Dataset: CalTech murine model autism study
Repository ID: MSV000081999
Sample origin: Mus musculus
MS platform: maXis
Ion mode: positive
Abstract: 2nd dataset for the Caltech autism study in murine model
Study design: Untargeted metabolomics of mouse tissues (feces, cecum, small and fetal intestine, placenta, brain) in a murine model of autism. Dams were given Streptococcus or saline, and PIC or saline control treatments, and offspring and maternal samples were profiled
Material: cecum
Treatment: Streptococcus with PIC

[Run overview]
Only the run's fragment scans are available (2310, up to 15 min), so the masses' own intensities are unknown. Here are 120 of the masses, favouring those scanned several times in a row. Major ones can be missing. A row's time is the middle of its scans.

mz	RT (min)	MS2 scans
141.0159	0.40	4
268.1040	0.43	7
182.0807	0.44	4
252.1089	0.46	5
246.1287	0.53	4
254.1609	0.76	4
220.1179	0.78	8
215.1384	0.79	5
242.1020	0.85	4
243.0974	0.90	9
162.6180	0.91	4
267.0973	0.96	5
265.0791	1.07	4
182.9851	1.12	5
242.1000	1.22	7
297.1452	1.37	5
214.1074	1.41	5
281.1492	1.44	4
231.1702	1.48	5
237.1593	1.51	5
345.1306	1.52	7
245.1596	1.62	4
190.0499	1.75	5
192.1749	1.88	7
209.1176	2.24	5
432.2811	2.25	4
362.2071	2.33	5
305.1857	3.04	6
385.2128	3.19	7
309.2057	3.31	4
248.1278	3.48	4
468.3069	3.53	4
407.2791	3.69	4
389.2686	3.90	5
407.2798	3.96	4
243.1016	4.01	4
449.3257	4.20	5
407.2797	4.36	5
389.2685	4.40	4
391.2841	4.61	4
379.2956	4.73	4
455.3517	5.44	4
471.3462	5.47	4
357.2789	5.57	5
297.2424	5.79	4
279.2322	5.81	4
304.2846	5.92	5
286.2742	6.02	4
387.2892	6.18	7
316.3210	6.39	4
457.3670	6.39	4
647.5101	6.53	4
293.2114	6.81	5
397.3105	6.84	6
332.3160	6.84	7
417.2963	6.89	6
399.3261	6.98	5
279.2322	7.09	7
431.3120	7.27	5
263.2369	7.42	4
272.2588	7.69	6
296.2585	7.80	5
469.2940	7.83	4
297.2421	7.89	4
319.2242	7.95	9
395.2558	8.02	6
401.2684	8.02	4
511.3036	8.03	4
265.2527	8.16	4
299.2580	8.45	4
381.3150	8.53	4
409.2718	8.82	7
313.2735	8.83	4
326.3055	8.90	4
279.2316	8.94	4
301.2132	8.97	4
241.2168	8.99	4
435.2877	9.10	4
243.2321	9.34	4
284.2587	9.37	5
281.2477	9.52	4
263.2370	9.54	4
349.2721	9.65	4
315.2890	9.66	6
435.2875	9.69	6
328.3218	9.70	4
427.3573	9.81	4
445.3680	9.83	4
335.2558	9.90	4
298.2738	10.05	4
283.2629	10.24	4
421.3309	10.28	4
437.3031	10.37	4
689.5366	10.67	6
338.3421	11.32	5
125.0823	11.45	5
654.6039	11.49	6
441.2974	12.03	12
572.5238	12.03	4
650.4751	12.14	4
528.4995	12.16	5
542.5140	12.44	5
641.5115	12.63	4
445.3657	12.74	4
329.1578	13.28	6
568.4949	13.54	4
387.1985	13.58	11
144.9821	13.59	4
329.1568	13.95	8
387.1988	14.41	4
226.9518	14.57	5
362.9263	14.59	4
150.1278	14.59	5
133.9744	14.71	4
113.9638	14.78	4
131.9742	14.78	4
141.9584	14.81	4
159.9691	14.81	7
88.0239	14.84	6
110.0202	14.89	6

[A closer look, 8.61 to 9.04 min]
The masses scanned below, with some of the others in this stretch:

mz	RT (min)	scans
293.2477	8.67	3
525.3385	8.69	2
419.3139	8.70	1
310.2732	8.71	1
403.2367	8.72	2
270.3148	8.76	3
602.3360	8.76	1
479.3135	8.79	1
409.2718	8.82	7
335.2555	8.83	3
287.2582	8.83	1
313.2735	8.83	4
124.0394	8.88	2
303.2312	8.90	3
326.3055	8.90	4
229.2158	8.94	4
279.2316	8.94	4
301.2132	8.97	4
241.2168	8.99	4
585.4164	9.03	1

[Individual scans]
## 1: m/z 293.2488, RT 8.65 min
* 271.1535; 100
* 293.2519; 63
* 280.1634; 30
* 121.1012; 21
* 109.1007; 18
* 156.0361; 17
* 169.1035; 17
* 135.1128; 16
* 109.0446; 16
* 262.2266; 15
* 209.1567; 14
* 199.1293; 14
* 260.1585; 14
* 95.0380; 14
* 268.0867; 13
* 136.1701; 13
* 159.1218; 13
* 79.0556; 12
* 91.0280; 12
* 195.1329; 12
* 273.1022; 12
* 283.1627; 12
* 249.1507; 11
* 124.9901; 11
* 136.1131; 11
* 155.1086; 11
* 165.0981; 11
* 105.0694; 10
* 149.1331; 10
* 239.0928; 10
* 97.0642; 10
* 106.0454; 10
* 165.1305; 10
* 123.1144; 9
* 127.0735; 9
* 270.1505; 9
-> Low-mass fragments fit 149.1331 C11H17+, 121.1012 C9H13+.

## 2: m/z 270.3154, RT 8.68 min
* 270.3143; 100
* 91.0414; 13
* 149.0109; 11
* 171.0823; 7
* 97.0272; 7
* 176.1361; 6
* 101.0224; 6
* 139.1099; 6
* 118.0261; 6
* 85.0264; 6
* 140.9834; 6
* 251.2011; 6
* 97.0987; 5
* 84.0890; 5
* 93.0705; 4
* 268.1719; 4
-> The ion is C18H40N+.

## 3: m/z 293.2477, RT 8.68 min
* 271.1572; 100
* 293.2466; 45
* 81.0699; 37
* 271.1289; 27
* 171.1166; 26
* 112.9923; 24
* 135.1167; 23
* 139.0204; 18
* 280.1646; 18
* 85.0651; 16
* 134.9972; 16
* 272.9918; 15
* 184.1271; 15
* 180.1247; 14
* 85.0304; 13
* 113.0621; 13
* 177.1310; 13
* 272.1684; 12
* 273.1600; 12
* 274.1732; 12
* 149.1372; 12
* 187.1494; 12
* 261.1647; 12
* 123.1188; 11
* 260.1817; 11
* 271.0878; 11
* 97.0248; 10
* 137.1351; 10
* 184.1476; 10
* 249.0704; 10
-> Ion formula probably C19H33O2+. Much of the strong signal is not assigned to this ion.

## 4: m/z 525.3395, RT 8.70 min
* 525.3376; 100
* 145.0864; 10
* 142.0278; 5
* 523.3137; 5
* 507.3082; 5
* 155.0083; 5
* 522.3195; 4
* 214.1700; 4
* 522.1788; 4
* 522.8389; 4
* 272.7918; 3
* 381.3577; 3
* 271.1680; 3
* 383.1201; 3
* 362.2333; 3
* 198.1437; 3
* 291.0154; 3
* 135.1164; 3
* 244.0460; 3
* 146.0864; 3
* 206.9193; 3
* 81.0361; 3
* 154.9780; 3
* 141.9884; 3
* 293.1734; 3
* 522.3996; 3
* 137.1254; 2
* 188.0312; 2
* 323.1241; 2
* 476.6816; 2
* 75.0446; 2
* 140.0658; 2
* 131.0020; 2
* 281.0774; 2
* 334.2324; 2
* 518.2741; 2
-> Ion formula probably C27H50NaO8+. This ion alone may not settle the call.

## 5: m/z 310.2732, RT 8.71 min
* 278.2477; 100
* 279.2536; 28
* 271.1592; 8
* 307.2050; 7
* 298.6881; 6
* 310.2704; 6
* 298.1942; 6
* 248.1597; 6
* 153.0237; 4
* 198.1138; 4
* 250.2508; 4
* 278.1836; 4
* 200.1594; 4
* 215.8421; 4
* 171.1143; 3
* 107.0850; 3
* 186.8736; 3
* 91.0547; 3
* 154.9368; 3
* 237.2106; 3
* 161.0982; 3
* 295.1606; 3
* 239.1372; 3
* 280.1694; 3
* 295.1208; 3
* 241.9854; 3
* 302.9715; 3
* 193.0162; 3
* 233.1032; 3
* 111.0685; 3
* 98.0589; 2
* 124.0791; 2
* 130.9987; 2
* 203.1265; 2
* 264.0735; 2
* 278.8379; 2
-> The ion is C19H36NO2+. Estimated probability 0.92.
Annotated peaks:
  278.2477 = C18H32NO+ (loss of CH4O)

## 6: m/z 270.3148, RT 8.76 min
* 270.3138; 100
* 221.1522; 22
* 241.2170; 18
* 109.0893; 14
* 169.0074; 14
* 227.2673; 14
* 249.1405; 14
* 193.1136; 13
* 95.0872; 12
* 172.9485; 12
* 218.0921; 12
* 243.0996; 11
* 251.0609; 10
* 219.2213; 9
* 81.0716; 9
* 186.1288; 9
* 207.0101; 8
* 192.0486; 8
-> The ion is C18H40N+. A better scan would help confirm this.

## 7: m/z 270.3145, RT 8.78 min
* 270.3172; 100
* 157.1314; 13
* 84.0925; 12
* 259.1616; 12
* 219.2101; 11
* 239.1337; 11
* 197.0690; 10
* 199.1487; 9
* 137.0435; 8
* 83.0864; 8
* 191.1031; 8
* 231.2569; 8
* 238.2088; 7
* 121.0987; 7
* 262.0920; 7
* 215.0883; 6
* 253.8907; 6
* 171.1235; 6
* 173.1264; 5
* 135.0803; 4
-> The ion is C18H40N+. A better scan would help confirm this.

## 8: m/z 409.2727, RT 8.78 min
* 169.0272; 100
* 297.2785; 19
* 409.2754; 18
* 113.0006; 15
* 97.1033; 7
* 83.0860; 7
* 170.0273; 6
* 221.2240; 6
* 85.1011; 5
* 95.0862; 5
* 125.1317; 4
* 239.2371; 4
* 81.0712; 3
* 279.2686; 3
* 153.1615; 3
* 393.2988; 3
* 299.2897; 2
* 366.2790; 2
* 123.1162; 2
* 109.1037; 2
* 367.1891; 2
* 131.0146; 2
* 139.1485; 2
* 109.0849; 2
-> Ion formula probably C20H42O6P+. Estimated probability 0.58.
Annotated peaks:
  83.0860 = C6H11+
  85.1011 = C6H13+
  95.0862 = C7H11+
  113.0006 = CH6O4P+
  297.2785 = C19H37O2+ (loss of CH5O4P)
  409.2754 = precursor
Candidates for C20H41O6P [M+H]+, with the chance of each:
  CCCCCCCCCCCCCCCC1OCC(COP(=O)(O)OC)O1 (in silico), p=16%
  none of these, p=84%

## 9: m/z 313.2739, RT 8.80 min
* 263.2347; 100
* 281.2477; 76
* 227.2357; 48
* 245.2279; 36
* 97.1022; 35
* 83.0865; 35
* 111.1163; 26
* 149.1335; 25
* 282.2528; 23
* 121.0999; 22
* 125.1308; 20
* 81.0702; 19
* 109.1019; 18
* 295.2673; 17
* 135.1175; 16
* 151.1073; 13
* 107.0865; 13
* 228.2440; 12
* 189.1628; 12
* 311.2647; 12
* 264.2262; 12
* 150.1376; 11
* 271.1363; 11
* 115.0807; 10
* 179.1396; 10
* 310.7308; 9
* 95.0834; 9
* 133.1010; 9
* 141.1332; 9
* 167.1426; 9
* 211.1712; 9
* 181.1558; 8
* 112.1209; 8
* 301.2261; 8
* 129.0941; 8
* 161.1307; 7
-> The ion is C19H37O3+. Estimated probability 1.00.
Annotated peaks:
  81.0702 = C6H9+
  83.0865 = C6H11+
  97.1022 = C7H13+
  107.0865 = C8H11+
  109.1019 = C8H13+
  111.1163 = C8H15+
  121.0999 = C9H13+
  133.1010 = C10H13+
  135.1175 = C10H15+
  149.1335 = C11H17+
  167.1426 = C11H19O+ (loss of C8H18O2)
  227.2357 = C15H31O+ (loss of C4H6O2)
  245.2279 = C18H29+
  281.2477 = C18H33O2+ (loss of CH4O)

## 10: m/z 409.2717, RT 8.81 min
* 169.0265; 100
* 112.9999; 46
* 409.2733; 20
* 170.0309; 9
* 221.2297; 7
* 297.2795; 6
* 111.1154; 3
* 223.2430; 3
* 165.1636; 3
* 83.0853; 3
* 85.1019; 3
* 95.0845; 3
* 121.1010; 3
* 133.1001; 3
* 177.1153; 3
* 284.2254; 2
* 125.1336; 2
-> Ion formula probably C20H42O6P+. Estimated probability 0.58.
Annotated peaks:
  112.9999 = CH6O4P+
  169.0265 = C4H10O5P+
  297.2795 = C19H37O2+ (loss of CH5O4P)
  409.2733 = precursor
Candidates for C20H41O6P [M+H]+, with the chance of each:
  CCCCCCCCCCCCCCCC1OCC(COP(=O)(O)OC)O1 (in silico), p=16%
  none of these, p=84%

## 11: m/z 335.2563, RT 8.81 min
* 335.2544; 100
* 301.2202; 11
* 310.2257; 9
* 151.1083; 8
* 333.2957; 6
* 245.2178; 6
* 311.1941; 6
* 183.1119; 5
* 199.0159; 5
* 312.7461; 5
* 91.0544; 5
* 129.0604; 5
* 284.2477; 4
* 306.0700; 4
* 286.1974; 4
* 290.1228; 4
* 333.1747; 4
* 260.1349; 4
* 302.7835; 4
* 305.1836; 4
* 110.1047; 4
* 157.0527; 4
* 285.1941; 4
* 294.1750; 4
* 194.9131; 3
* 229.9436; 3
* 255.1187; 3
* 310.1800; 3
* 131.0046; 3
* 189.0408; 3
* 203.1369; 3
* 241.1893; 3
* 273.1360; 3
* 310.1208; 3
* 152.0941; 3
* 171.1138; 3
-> The ion is C19H36NaO3+. This ion alone may not settle the call.

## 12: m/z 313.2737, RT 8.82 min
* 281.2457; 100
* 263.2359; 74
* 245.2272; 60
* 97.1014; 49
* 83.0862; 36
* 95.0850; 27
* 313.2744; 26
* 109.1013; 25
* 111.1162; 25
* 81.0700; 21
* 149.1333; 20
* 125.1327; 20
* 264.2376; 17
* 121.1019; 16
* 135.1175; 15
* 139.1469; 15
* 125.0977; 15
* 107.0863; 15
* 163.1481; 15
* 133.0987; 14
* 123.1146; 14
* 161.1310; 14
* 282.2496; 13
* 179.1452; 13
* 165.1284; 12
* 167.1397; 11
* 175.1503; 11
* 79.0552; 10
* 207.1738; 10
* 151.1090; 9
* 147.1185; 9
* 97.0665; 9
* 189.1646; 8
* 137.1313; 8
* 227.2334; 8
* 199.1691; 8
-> The ion is C19H37O3+. Estimated probability 1.00.
Annotated peaks:
  79.0552 = C6H7+
  81.0700 = C6H9+
  83.0862 = C6H11+
  95.0850 = C7H11+
  97.1014 = C7H13+
  107.0863 = C8H11+
  109.1013 = C8H13+
  111.1162 = C8H15+
  121.1019 = C9H13+
  125.1327 = C9H17+ (loss of C10H20O3)
  135.1175 = C10H15+
  137.1313 = C10H17+ (loss of C9H20O3)
  139.1469 = C10H19+ (loss of C9H18O3)
  149.1333 = C11H17+
  163.1481 = C12H19+
  165.1284 = C11H17O+
  199.1691 = C12H23O2+ (loss of C7H14O)
  245.2272 = C18H29+
  263.2359 = C18H31O+
  281.2457 = C18H33O2+ (loss of CH4O)
  313.2744 = precursor

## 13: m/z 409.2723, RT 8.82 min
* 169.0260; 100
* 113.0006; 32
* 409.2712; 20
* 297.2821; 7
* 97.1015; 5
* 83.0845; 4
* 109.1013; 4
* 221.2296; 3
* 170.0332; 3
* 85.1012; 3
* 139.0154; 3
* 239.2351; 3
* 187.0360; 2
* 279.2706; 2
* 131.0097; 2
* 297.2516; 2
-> Ion formula probably C20H42O6P+. Estimated probability 0.58.
Annotated peaks:
  83.0845 = C6H11+
  97.1015 = C7H13+
  113.0006 = CH6O4P+
  169.0260 = C4H10O5P+
  409.2712 = precursor
Candidates for C20H41O6P [M+H]+, with the chance of each:
  CCCCCCCCCCCCCCCC1OCC(COP(=O)(O)OC)O1 (in silico), p=16%
  none of these, p=84%

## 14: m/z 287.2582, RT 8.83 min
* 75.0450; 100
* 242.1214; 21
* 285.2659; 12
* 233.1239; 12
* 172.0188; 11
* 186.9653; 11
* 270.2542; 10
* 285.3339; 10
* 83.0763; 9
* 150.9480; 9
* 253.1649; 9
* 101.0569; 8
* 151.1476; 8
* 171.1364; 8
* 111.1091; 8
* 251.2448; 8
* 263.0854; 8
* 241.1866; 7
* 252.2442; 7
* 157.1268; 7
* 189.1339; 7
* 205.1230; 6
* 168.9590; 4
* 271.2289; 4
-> Ranked ion formulas (unconfirmed): C17H35O3+, score 0.15. Low-mass fragments fit 75.0450 C3H7O2+.

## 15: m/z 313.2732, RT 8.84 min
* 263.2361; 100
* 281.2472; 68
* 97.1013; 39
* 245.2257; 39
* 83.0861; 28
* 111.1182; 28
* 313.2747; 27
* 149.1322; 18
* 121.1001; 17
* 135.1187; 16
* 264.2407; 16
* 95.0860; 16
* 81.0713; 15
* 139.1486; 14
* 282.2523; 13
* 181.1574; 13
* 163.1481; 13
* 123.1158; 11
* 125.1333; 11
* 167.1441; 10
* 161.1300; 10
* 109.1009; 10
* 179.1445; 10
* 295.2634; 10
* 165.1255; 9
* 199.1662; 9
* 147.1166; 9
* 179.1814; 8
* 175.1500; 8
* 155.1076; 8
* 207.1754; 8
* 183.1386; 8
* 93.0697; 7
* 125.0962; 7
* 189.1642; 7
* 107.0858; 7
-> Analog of MG 18:2; mass difference -42.0106, -C2H2O. Formula C19H36O3, [M+H]+. The link is tentative.
Annotated peaks:
  83.0861 = C6H11+
  93.0697 = C7H9+
  95.0860 = C7H11+
  97.1013 = C7H13+
  107.0858 = C8H11+
  109.1009 = C8H13+
  111.1182 = C8H15+
  121.1001 = C9H13+
  123.1158 = C9H15+ (loss of C10H22O3)
  125.1333 = C9H17+ (loss of C10H20O3)
  139.1486 = C10H19+ (loss of C9H18O3)
  147.1166 = C11H15+
  149.1322 = C11H17+
  163.1481 = C12H19+
  181.1574 = C12H21O+ (loss of C7H16O2)
  245.2257 = C18H29+
  263.2361 = C18H31O+
  281.2472 = C18H33O2+ (loss of CH4O)
  295.2634 = C19H35O2+ (loss of H2O)
  313.2747 = precursor

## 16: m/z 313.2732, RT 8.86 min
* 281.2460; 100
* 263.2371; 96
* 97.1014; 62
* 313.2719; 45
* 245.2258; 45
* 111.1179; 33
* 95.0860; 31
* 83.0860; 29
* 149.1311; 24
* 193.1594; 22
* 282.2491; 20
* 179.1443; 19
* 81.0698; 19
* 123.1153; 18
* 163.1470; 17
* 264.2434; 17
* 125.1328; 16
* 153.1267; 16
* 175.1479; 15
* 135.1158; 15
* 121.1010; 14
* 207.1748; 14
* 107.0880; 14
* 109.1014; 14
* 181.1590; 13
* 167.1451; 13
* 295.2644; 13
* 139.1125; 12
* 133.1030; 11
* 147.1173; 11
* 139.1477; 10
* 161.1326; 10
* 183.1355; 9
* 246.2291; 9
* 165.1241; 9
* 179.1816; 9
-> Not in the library, but it fragments like FA 15:1 methyl ester offset by +58.0419 = +C3H6O. That gives C19H36O3 ([M+H]+). The scaffold is a hypothesis.
Annotated peaks:
  81.0698 = C6H9+
  83.0860 = C6H11+
  95.0860 = C7H11+
  97.1014 = C7H13+
  109.1014 = C8H13+
  111.1179 = C8H15+
  121.1010 = C9H13+
  125.1328 = C9H17+ (loss of C10H20O3)
  135.1158 = C10H15+
  139.1125 = C9H15O+ (loss of C10H22O2)
  139.1477 = C10H19+ (loss of C9H18O3)
  153.1267 = C10H17O+ (loss of C9H20O2)
  163.1470 = C12H19+
  181.1590 = C12H21O+ (loss of C7H16O2)
  263.2371 = C18H31O+
  281.2460 = C18H33O2+ (loss of CH4O)
  313.2719 = precursor

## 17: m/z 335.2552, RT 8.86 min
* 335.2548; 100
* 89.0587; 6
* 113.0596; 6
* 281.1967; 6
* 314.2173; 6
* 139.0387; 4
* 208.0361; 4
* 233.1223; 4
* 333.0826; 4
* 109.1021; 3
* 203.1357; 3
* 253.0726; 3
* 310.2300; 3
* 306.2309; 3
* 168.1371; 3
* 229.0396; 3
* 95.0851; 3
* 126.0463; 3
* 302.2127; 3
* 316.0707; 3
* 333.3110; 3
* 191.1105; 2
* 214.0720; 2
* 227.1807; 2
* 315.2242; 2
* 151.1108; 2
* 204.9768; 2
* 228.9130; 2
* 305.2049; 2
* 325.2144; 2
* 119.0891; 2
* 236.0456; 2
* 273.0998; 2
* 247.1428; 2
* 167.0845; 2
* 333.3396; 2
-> Appears at about the same time as scan 15, and together they fit one molecule, C19H36O3, as [M+H]+ there and [M+Na]+ here. That would make the ion C19H36NaO3+.

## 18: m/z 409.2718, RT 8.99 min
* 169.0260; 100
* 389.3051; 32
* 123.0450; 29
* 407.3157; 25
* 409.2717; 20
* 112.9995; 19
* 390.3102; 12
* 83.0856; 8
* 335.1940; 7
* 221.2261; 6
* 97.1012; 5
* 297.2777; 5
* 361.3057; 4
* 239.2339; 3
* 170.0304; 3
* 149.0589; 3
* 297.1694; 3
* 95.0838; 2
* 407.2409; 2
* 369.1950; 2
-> Low-mass fragments fit 123.0450 C7H7O2+, 83.0856 C6H11+.

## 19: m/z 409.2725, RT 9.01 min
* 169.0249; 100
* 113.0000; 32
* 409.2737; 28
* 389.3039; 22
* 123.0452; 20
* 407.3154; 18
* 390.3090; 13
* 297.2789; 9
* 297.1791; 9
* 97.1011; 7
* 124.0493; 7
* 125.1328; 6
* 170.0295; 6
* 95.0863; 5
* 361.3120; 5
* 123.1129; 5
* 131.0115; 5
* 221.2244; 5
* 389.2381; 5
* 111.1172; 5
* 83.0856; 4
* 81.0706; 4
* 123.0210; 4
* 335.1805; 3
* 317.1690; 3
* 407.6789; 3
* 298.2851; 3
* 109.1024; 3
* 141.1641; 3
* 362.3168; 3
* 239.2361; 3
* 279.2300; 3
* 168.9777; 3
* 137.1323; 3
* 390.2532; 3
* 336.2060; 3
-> Low-mass fragments fit 125.1328 C9H17+, 123.0452 C7H7O2+, 97.1011 C7H13+, 95.0863 C7H11+.

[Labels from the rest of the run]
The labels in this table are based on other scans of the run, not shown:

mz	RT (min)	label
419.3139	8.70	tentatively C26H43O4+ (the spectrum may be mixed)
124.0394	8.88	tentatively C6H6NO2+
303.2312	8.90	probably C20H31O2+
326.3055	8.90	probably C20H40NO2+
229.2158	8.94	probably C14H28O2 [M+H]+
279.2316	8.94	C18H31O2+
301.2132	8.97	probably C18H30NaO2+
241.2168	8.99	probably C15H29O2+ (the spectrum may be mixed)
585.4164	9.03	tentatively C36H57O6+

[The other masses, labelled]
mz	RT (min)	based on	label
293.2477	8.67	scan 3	tentatively C19H33O2+ (the spectrum may be mixed)
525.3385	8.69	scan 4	tentatively C27H50NaO8+
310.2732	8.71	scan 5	C19H36NO2+
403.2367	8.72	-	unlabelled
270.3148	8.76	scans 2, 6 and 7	probably C18H40N+
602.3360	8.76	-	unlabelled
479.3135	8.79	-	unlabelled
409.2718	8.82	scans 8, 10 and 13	tentatively C20H42O6P+
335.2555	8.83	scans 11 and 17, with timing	probably [M+Na]+ of the molecule that gives 313.2735 (C19H36O3)
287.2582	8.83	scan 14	unlabelled
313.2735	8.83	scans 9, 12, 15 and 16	probably C19H36O3 [M+H]+

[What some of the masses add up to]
- At 8.83 min, 2 masses probably come from one molecule, C19H36O3: 313.2735 [M+H]+ and 335.2555 [M+Na]+.